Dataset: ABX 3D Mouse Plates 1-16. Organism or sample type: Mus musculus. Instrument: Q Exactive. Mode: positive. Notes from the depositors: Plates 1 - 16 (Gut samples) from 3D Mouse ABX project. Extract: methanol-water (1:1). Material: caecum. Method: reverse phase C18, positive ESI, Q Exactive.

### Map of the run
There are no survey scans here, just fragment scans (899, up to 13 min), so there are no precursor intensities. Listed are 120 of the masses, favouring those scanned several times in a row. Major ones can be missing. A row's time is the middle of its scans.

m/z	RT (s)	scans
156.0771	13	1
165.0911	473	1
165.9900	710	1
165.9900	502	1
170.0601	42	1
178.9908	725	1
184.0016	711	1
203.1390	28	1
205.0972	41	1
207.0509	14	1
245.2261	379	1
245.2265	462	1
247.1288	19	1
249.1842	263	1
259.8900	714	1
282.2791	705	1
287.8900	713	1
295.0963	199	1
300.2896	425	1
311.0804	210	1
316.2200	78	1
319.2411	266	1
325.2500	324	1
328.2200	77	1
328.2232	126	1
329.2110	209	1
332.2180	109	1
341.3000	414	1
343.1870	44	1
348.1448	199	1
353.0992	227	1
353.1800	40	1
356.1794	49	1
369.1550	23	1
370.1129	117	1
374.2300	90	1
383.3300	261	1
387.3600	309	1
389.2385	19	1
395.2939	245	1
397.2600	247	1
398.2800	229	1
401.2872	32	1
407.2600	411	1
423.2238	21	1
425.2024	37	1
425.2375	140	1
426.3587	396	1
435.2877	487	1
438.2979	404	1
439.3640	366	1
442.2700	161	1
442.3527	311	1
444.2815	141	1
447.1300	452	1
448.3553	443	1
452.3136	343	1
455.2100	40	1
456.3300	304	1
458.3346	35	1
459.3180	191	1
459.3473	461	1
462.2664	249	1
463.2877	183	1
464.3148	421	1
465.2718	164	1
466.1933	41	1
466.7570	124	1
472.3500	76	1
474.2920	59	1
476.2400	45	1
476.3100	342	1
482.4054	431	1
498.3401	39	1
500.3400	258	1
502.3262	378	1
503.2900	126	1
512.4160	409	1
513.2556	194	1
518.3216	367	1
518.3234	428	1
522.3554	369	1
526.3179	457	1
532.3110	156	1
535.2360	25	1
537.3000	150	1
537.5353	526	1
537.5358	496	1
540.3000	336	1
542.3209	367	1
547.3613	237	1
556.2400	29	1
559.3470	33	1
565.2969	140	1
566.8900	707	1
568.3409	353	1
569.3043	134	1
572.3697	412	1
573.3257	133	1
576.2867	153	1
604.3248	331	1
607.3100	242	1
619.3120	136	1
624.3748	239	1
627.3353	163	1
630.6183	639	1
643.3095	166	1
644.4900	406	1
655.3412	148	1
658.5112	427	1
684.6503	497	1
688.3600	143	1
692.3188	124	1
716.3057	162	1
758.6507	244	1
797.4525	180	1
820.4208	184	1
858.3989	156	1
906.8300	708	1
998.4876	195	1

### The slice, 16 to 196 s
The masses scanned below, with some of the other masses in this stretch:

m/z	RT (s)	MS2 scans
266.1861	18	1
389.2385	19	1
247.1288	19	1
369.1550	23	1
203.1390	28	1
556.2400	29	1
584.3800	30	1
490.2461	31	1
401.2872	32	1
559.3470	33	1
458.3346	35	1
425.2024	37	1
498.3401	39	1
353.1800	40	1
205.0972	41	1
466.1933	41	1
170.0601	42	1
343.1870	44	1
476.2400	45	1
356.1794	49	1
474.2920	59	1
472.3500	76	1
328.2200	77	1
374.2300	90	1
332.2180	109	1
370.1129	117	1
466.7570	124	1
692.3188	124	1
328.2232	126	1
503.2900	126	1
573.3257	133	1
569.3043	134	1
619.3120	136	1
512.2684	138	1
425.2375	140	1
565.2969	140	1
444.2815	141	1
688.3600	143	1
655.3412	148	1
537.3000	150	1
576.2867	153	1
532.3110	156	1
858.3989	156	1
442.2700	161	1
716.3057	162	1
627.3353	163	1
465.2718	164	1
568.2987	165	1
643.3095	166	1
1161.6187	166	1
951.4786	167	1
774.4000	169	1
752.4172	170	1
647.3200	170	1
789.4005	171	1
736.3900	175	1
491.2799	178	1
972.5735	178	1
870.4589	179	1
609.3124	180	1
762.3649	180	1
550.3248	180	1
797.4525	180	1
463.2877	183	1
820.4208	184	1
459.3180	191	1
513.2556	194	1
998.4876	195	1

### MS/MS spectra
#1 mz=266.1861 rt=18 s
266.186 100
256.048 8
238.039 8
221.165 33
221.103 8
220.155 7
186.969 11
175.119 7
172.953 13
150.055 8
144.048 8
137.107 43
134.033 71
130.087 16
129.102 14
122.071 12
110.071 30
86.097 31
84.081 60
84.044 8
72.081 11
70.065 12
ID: Losses from the precursor: CH3NO to 221.165. Small ions: 137.107 C8H13N2+, 130.087 C6H12NO2+, 122.071 C6H8N3+, 110.071 C5H8N3+, 86.097 C5H12N+, 84.081 C5H10N+, 84.044 C4H6NO+, 72.081 C4H10N+, 70.065 C4H8N+. Possible markers: 110.071 (histidine immonium), 86.097 (leucine or isoleucine immonium), 84.081 (lysine or pipecolate immonium). No confident formula. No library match.

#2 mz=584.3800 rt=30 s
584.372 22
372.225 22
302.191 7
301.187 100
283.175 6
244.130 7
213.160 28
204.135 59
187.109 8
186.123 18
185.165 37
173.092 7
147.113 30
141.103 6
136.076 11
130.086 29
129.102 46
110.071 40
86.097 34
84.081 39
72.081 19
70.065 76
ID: Ion C27H50N7O7+, likely [M+H]+ of C27H49N7O7; structure open. Confidence 0.73. Likely class: Polypeptides.
Peaks: 584.372 = precursor | 372.225 = C16H30N5O5+ | 301.187 = C13H25N4O4+ | 283.175 = C12H27O7+ | 213.160 = C11H21N2O2+ | 204.135 = C8H18N3O3+ | 187.109 = C8H15N2O3+ | 186.123 = C8H16N3O2+ | 185.165 = C10H21N2O+ | 173.092 = C7H13N2O3+ | 147.113 = C6H15N2O2+ | 141.103 = C7H13N2O+ | 136.076 = C8H10NO+ | 130.086 = C6H12NO2+ | 110.071 = C5H8N3+ | 86.097 = C5H12N+ | 84.081 = C5H10N+ | 72.081 = C4H10N+ | 70.065 = C4H8N+

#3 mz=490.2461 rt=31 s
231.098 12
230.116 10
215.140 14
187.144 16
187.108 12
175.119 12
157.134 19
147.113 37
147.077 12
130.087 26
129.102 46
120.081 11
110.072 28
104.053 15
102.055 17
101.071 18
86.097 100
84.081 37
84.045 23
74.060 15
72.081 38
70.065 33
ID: Small ions: 157.134 C8H17N2O+, 147.113 C6H15N2O2+, 147.077 C5H11N2O3+, 130.087 C6H12NO2+, 120.081 C8H10N+, 110.072 C5H8N3+, 102.055 C4H8NO2+, 101.071 C4H9N2O+, 86.097 C5H12N+, 84.081 C5H10N+, 84.045 C4H6NO+, 74.060 C3H8NO+, 72.081 C4H10N+, 70.065 C4H8N+. Possible markers: 110.072 (histidine immonium), 86.097 (leucine or isoleucine immonium), 84.081 (lysine or pipecolate immonium). No confident formula. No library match.

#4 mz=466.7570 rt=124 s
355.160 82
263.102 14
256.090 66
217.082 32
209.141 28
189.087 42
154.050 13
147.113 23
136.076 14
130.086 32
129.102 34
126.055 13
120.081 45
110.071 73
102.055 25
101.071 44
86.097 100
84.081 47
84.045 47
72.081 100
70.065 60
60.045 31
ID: Small ions: 154.050 C7H8NO3+, 147.113 C6H15N2O2+, 136.076 C8H10NO+, 130.086 C6H12NO2+, 126.055 C6H8NO2+, 120.081 C8H10N+, 110.071 C5H8N3+, 102.055 C4H8NO2+, 101.071 C4H9N2O+, 86.097 C5H12N+, 84.081 C5H10N+, 84.045 C4H6NO+, 72.081 C4H10N+, 70.065 C4H8N+, 60.045 C2H6NO+. Possible markers: 120.081 (phenylalanine immonium), 110.071 (histidine immonium), 86.097 (leucine or isoleucine immonium). No confident formula. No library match.

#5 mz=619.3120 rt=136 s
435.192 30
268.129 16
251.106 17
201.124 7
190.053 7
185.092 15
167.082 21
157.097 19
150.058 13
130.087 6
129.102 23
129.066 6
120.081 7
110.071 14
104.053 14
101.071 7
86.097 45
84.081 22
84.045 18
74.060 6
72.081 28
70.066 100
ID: Small ions: 157.097 C7H13N2O2+, 130.087 C6H12NO2+, 129.066 C5H9N2O2+, 120.081 C8H10N+, 110.071 C5H8N3+, 101.071 C4H9N2O+, 86.097 C5H12N+, 84.081 C5H10N+, 84.045 C4H6NO+, 74.060 C3H8NO+, 72.081 C4H10N+, 70.066 C4H8N+. Possible markers: 86.097 (leucine or isoleucine immonium), 84.081 (lysine or pipecolate immonium), 84.045 (glutamate or glutamine fragment). Ranked ion formulas (unconfirmed): C26H47N6O9S+ 0.12. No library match.

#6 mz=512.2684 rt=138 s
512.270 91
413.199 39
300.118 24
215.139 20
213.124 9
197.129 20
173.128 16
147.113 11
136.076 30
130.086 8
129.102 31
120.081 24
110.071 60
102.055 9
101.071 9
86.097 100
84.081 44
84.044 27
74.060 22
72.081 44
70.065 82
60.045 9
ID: Ion C21H39N5NaO8+, likely [M+Na]+ of C21H39N5O8; structure open. This ion alone may not settle the call. Confidence 0.74.
Peaks: 512.270 = precursor | 413.199 = C16H30N4NaO7+ loss of C5H9NO | 215.139 = C10H19N2O3+ | 213.124 = C10H17N2O3+ | 197.129 = C10H17N2O2+ | 173.128 = C8H17N2O2+ | 147.113 = C6H15N2O2+ | 136.076 = C8H10NO+ | 130.086 = C6H12NO2+ | 120.081 = C8H10N+ | 110.071 = C5H8N3+ | 102.055 = C4H8NO2+ | 101.071 = C4H9N2O+ | 86.097 = C5H12N+ | 84.081 = C5H10N+ | 84.044 = C4H6NO+ | 74.060 = C3H8NO+ | 72.081 = C4H10N+ | 70.065 = C4H8N+ | 60.045 = C2H6NO+

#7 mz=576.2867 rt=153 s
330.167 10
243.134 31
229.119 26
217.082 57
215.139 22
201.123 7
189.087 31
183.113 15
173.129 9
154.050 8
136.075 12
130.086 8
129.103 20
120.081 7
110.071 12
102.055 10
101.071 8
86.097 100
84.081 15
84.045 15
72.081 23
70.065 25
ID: Ion C24H42N5O11+, likely [M+H]+ of C24H41N5O11; structure open. Confidence 0.89. Likely class: Carboxylic acids and derivatives. A better scan would help confirm this.
Peaks: 330.167 = C14H24N3O6+ | 243.134 = C11H19N2O4+ | 229.119 = C10H17N2O4+ | 217.082 = C8H13N2O5+ | 215.139 = C10H19N2O3+ | 201.123 = C9H17N2O3+ | 189.087 = C7H13N2O4+ | 183.113 = C9H15N2O2+ | 173.129 = C8H17N2O2+ | 154.050 = C7H8NO3+ | 136.075 = C8H10NO+ | 130.086 = C6H12NO2+ | 120.081 = C8H10N+ | 110.071 = C5H8N3+ | 102.055 = C4H8NO2+ | 101.071 = C4H9N2O+ | 86.097 = C5H12N+ | 84.081 = C5H10N+ | 84.045 = C4H6NO+ | 72.081 = C4H10N+ | 70.065 = C4H8N+

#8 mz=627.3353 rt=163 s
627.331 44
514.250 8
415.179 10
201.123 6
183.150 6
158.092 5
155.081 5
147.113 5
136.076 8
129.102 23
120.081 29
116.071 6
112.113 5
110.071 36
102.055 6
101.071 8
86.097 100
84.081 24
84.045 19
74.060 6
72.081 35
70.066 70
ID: Ion formula probably C26H48N6NaO10+. This ion alone may not settle the call. Confidence 0.74.
Peaks: 627.331 = precursor | 201.123 = C9H17N2O3+ | 183.150 = C10H19N2O+ | 158.092 = C6H12N3O2+ | 155.081 = C7H11N2O2+ | 147.113 = C6H15N2O2+ | 136.076 = C8H10NO+ | 120.081 = C8H10N+ | 116.071 = C5H10NO2+ | 110.071 = C5H8N3+ | 102.055 = C4H8NO2+ | 101.071 = C4H9N2O+ | 86.097 = C5H12N+ | 84.081 = C5H10N+ | 84.045 = C4H6NO+ | 74.060 = C3H8NO+ | 72.081 = C4H10N+ | 70.066 = C4H8N+

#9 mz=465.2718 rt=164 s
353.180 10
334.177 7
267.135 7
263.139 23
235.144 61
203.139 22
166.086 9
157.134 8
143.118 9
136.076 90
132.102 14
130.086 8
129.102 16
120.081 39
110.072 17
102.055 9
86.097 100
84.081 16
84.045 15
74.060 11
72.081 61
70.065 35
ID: Ion C23H37N4O6+, likely [M+H]+ of C23H36N4O6; structure open. Confidence 0.70.
Peaks: 334.177 = C17H24N3O4+ loss of C6H13NO2 | 267.135 = C13H19N2O4+ loss of C10H18N2O2 | 263.139 = C14H19N2O3+ | 235.144 = C13H19N2O2+ | 203.139 = C9H19N2O3+ | 166.086 = C9H12NO2+ | 157.134 = C8H17N2O+ | 143.118 = C7H15N2O+ | 136.076 = C8H10NO+ | 132.102 = C6H14NO2+ | 130.086 = C6H12NO2+ | 120.081 = C8H10N+ | 110.072 = C5H8N3+ | 102.055 = C4H8NO2+ | 86.097 = C5H12N+ | 84.081 = C5H10N+ | 84.045 = C4H6NO+ | 74.060 = C3H8NO+ | 72.081 = C4H10N+ | 70.065 = C4H8N+

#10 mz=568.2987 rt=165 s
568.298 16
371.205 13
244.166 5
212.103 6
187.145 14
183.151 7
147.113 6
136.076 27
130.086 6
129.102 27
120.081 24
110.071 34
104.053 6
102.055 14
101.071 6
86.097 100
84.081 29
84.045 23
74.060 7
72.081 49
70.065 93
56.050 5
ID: Small ions: 147.113 C6H15N2O2+, 120.081 C8H10N+, 110.071 C5H8N3+, 102.055 C4H8NO2+, 101.071 C4H9N2O+, 86.097 C5H12N+, 84.081 C5H10N+, 84.045 C4H6NO+, 74.060 C3H8NO+, 72.081 C4H10N+, 70.065 C4H8N+, 56.050 C3H6N+. Possible markers: 120.081 (phenylalanine immonium), 110.071 (histidine immonium), 86.097 (leucine or isoleucine immonium). Ranked ion formulas (unconfirmed): C29H43N3NaO7+ 0.15. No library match.

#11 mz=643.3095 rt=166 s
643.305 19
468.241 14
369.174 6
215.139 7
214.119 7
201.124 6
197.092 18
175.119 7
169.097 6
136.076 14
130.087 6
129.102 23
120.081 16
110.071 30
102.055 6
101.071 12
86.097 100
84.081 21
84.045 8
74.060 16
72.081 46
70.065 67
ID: Small ions: 169.097 C8H13N2O2+, 136.076 C8H10NO+, 130.087 C6H12NO2+, 120.081 C8H10N+, 110.071 C5H8N3+, 102.055 C4H8NO2+, 101.071 C4H9N2O+, 86.097 C5H12N+, 84.081 C5H10N+, 84.045 C4H6NO+, 74.060 C3H8NO+, 72.081 C4H10N+, 70.065 C4H8N+. Possible markers: 120.081 (phenylalanine immonium), 110.071 (histidine immonium), 86.097 (leucine or isoleucine immonium). No confident formula. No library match.

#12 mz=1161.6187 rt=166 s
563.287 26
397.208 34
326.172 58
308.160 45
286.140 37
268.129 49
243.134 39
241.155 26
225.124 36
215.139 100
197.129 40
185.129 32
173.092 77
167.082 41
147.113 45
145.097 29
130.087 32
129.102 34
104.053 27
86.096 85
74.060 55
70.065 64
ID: Ion formula probably C50H89N12O17S+. Confidence 0.53.
Peaks: 308.160 = C15H22N3O4+ | 215.139 = C10H19N2O3+ | 185.129 = C9H17N2O2+ | 173.092 = C7H13N2O3+ | 147.113 = C6H15N2O2+ | 145.097 = C6H13N2O2+ | 130.087 = C6H12NO2+ | 104.053 = C4H10NS+ | 86.096 = C5H12N+ | 74.060 = C3H8NO+ | 70.065 = C4H8N+

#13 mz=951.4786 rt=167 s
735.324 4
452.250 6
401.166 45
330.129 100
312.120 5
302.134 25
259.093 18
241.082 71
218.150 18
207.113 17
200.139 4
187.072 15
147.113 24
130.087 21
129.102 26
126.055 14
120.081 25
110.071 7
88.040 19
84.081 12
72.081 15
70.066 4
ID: Small ions: 147.113 C6H15N2O2+, 130.087 C6H12NO2+, 126.055 C6H8NO2+, 120.081 C8H10N+, 110.071 C5H8N3+, 88.040 C3H6NO2+, 84.081 C5H10N+, 72.081 C4H10N+. Possible markers: 120.081 (phenylalanine immonium). No confident formula. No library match.

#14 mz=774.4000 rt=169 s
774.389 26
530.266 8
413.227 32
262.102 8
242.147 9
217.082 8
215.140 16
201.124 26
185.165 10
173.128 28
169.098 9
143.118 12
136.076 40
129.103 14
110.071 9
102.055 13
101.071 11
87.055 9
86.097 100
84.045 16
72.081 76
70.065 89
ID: Ion formula probably C33H60N9O8S2+. This ion alone may not settle the call. Confidence 0.56.
Peaks: 530.266 = C23H40N5O7S+ | 215.140 = C10H19N2O3+ | 201.124 = C9H17N2O3+ | 185.165 = C10H21N2O+ | 173.128 = C8H17N2O2+ | 143.118 = C7H15N2O+ | 136.076 = C8H10NO+ | 110.071 = C5H8N3+ | 102.055 = C4H8NO2+ | 101.071 = C4H9N2O+ | 87.055 = C3H7N2O+ | 86.097 = C5H12N+ | 84.045 = C4H6NO+ | 72.081 = C4H10N+ | 70.065 = C4H8N+

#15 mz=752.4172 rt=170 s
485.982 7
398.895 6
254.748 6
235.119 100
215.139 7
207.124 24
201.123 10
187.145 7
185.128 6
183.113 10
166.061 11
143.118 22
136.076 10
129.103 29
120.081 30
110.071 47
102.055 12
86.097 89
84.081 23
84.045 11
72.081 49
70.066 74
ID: Small ions: 143.118 C7H15N2O+, 136.076 C8H10NO+, 120.081 C8H10N+, 110.071 C5H8N3+, 102.055 C4H8NO2+, 86.097 C5H12N+, 84.081 C5H10N+, 84.045 C4H6NO+, 72.081 C4H10N+, 70.066 C4H8N+. Possible markers: 120.081 (phenylalanine immonium), 110.071 (histidine immonium), 86.097 (leucine or isoleucine immonium). No confident formula. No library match.

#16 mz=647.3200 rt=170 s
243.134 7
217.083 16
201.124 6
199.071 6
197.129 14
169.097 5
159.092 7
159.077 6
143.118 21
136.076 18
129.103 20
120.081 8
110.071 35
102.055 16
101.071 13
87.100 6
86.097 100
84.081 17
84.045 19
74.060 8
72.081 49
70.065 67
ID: Small ions: 169.097 C8H13N2O2+, 159.092 C10H11N2+, 159.077 C6H11N2O3+, 143.118 C7H15N2O+, 136.076 C8H10NO+, 120.081 C8H10N+, 110.071 C5H8N3+, 102.055 C4H8NO2+, 101.071 C4H9N2O+, 86.097 C5H12N+, 84.081 C5H10N+, 84.045 C4H6NO+, 74.060 C3H8NO+, 72.081 C4H10N+, 70.065 C4H8N+. Possible markers: 136.076 (tyrosine immonium), 110.071 (histidine immonium), 86.097 (leucine or isoleucine immonium). No confident formula. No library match.

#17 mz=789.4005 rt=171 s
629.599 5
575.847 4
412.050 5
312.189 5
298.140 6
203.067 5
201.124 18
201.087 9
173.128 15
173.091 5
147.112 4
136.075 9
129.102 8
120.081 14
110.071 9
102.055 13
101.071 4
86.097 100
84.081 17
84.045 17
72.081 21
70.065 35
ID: Small ions: 120.081 C8H10N+, 110.071 C5H8N3+, 102.055 C4H8NO2+, 86.097 C5H12N+, 84.081 C5H10N+, 84.045 C4H6NO+, 72.081 C4H10N+, 70.065 C4H8N+. Possible markers: 86.097 (leucine or isoleucine immonium), 84.081 (lysine or pipecolate immonium), 84.045 (glutamate or glutamine fragment). No confident formula. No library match.

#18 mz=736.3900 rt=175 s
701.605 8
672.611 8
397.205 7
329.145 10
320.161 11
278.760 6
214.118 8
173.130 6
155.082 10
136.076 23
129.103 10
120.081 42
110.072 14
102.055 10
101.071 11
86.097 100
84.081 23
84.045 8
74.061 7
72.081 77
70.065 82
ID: Small ions: 155.082 C7H11N2O2+, 136.076 C8H10NO+, 120.081 C8H10N+, 110.072 C5H8N3+, 102.055 C4H8NO2+, 101.071 C4H9N2O+, 86.097 C5H12N+, 84.081 C5H10N+, 84.045 C4H6NO+, 74.061 C3H8NO+, 72.081 C4H10N+, 70.065 C4H8N+. Possible markers: 136.076 (tyrosine immonium), 120.081 (phenylalanine immonium), 86.097 (leucine or isoleucine immonium). No confident formula. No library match.

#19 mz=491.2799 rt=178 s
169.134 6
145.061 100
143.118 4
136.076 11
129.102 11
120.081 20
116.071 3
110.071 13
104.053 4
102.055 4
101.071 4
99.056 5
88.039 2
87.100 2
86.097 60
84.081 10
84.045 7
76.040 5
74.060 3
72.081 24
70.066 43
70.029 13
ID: Small ions: 169.134 C9H17N2O+, 145.061 C5H9N2O3+, 136.076 C8H10NO+, 120.081 C8H10N+, 110.071 C5H8N3+, 86.097 C5H12N+, 84.081 C5H10N+, 84.045 C4H6NO+, 76.040 C2H6NO2+, 72.081 C4H10N+, 70.066 C4H8N+, 70.029 C3H4NO+. Possible markers: 120.081 (phenylalanine immonium), 86.097 (leucine or isoleucine immonium), 70.066 (proline immonium). Ranked ion formulas (unconfirmed): C24H39N6O3S+ 0.12. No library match.

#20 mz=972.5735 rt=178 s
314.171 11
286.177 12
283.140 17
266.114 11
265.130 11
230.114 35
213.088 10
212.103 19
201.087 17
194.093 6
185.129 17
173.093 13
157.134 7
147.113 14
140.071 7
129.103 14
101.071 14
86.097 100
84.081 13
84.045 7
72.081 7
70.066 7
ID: Small ions: 173.093 C7H13N2O3+, 157.134 C8H17N2O+, 147.113 C6H15N2O2+, 140.071 C7H10NO2+, 101.071 C4H9N2O+, 86.097 C5H12N+, 84.081 C5H10N+, 84.045 C4H6NO+, 72.081 C4H10N+, 70.066 C4H8N+. Possible markers: 86.097 (leucine or isoleucine immonium). No confident formula. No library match.

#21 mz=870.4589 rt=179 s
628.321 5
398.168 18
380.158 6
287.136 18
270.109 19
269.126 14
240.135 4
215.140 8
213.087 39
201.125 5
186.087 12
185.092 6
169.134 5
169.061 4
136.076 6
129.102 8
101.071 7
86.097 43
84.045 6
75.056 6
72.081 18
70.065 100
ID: Ion C38H64N9O14+, likely [M+H]+ of C38H63N9O14; structure open. Confidence 0.72. Likely class: Polypeptides.
Peaks: 270.109 = C11H16N3O5+ | 269.126 = C12H13N8+ | 215.140 = C10H19N2O3+ | 213.087 = C9H13N2O4+ | 201.125 = C9H17N2O3+ | 186.087 = C7H12N3O3+ | 185.092 = C8H13N2O3+ | 169.134 = C9H17N2O+ | 136.076 = C8H10NO+ | 101.071 = C4H9N2O+ | 86.097 = C5H12N+ | 84.045 = C4H6NO+ | 75.056 = C2H7N2O+ | 72.081 = C4H10N+ | 70.065 = C4H8N+

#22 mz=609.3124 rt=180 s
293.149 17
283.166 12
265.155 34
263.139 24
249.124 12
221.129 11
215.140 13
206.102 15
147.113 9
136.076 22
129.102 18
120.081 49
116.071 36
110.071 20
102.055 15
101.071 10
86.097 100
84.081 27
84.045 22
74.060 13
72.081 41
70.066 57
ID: Ion formula probably C29H45N4O10+. A better scan would help confirm this. Confidence 0.86.
Peaks: 293.149 = C15H21N2O4+ | 283.166 = C14H23N2O4+ | 265.155 = C14H21N2O3+ | 263.139 = C14H19N2O3+ | 249.124 = C13H17N2O3+ | 221.129 = C12H17N2O2+ | 215.140 = C10H19N2O3+ | 206.102 = C8H16NO5+ | 147.113 = C6H15N2O2+ | 136.076 = C8H10NO+ | 120.081 = C8H10N+ | 116.071 = C5H10NO2+ | 110.071 = C5H8N3+ | 102.055 = C4H8NO2+ | 101.071 = C4H9N2O+ | 86.097 = C5H12N+ | 84.081 = C5H10N+ | 84.045 = C4H6NO+ | 74.060 = C3H8NO+ | 72.081 = C4H10N+ | 70.066 = C4H8N+

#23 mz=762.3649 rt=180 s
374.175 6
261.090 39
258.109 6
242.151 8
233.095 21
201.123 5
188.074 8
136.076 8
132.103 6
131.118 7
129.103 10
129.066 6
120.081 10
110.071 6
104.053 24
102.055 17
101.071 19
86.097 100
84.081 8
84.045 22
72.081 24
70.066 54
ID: Ion formula probably C33H53N7NaO12+. This ion alone may not settle the call. Confidence 0.64.
Peaks: 233.095 = C15H11N3+• | 201.123 = C9H17N2O3+ | 136.076 = C8H10NO+ | 132.103 = C6H14NO2+ | 131.118 = C6H15N2O+ | 129.066 = C5H9N2O2+ | 120.081 = C8H10N+ | 110.071 = C5H8N3+ | 102.055 = C4H8NO2+ | 101.071 = C4H9N2O+ | 86.097 = C5H12N+ | 84.081 = C5H10N+ | 84.045 = C4H6NO+ | 72.081 = C4H10N+ | 70.066 = C4H8N+

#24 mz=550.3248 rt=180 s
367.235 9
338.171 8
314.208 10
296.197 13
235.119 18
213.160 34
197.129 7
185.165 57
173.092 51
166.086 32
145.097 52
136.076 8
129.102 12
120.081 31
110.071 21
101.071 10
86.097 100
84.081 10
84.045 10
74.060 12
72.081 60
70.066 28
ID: Ion C27H44N5O7+, likely [M+H]+ of C27H43N5O7; structure open. Confidence 0.75. Likely class: Carboxylic acids and derivatives.
Peaks: 367.235 = C18H31N4O4+ loss of C9H13NO3 | 338.171 = C16H24N3O5+ | 314.208 = C15H28N3O4+ | 296.197 = C15H26N3O3+ | 235.119 = C11H15N4O2+ | 213.160 = C11H21N2O2+ | 197.129 = C10H17N2O2+ | 185.165 = C10H21N2O+ | 173.092 = C7H13N2O3+ | 166.086 = C9H12NO2+ | 145.097 = C6H13N2O2+ | 136.076 = C8H10NO+ | 120.081 = C8H10N+ | 110.071 = C5H8N3+ | 101.071 = C4H9N2O+ | 86.097 = C5H12N+ | 84.081 = C5H10N+ | 84.045 = C4H6NO+ | 74.060 = C3H8NO+ | 72.081 = C4H10N+ | 70.066 = C4H8N+

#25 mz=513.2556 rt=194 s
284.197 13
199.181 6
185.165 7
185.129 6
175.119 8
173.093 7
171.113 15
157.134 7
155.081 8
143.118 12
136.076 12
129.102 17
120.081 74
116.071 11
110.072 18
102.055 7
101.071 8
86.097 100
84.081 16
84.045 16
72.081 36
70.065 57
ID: Ion formula probably C23H37N4O9+. This ion alone may not settle the call. Confidence 0.67.
Peaks: 284.197 = C14H26N3O3+ | 199.181 = C11H23N2O+ | 185.165 = C10H21N2O+ | 185.129 = C9H17N2O2+ | 175.119 = C6H15N4O2+ | 173.093 = C7H13N2O3+ | 171.113 = C8H15N2O2+ | 157.134 = C8H17N2O+ | 155.081 = C7H11N2O2+ | 143.118 = C7H15N2O+ | 136.076 = C8H10NO+ | 120.081 = C8H10N+ | 116.071 = C5H10NO2+ | 110.072 = C5H8N3+ | 102.055 = C4H8NO2+ | 101.071 = C4H9N2O+ | 86.097 = C5H12N+ | 84.081 = C5H10N+ | 84.045 = C4H6NO+ | 72.081 = C4H10N+ | 70.065 = C4H8N+

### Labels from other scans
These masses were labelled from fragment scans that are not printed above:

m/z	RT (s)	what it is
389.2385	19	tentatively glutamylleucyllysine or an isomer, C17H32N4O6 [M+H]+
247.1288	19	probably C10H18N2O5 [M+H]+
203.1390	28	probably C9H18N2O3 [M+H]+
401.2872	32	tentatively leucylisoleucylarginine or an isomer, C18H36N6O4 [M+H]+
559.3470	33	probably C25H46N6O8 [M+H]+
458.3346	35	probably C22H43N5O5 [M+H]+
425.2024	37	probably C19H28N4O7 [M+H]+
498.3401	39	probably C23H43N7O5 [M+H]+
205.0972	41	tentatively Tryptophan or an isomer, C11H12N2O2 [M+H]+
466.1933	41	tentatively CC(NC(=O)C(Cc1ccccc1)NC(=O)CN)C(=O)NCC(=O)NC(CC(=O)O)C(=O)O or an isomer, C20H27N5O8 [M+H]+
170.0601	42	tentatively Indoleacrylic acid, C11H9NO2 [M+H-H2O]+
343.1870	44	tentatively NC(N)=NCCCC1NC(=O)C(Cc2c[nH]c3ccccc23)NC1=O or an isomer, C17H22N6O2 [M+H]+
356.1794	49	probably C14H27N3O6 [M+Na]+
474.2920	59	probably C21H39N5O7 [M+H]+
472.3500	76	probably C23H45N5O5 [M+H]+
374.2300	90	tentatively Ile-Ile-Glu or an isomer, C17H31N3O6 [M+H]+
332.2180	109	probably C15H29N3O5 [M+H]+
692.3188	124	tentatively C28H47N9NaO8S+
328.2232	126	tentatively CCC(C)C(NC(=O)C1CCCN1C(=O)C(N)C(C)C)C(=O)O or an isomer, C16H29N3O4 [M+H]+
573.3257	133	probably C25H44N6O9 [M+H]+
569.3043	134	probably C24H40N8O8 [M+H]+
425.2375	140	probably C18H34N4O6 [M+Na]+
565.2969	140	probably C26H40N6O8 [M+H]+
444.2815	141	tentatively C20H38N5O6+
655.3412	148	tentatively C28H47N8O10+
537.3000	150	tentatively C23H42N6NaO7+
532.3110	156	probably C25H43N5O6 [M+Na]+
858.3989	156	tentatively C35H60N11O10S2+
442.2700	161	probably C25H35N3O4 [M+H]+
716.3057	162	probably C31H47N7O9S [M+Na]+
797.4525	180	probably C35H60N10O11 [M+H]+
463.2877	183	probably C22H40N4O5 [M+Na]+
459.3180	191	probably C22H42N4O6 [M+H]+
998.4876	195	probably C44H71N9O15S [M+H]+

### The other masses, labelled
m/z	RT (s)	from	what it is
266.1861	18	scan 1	unlabelled
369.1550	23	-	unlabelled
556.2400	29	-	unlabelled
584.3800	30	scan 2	probably C27H49N7O7 [M+H]+
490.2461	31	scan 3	unlabelled
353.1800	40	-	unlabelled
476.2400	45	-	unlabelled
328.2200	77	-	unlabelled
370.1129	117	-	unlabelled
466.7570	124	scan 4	unlabelled
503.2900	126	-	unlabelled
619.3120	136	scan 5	unlabelled
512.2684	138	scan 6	probably C21H39N5O8 [M+Na]+
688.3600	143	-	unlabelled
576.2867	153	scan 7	probably C24H41N5O11 [M+H]+
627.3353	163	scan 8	tentatively C26H48N6NaO10+
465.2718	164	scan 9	probably C23H36N4O6 [M+H]+
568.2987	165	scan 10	unlabelled
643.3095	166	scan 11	unlabelled
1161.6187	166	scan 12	tentatively C50H89N12O17S+
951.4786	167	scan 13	unlabelled
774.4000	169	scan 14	tentatively C33H60N9O8S2+
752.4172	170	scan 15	unlabelled
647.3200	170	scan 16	unlabelled
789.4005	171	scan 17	unlabelled
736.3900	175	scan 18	unlabelled
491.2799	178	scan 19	unlabelled
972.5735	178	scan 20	unlabelled
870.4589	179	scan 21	probably C38H63N9O14 [M+H]+
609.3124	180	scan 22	tentatively C29H45N4O10+
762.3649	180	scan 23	tentatively C33H53N7NaO12+
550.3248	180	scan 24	probably C27H43N5O7 [M+H]+
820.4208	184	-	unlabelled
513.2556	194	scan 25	tentatively C23H37N4O9+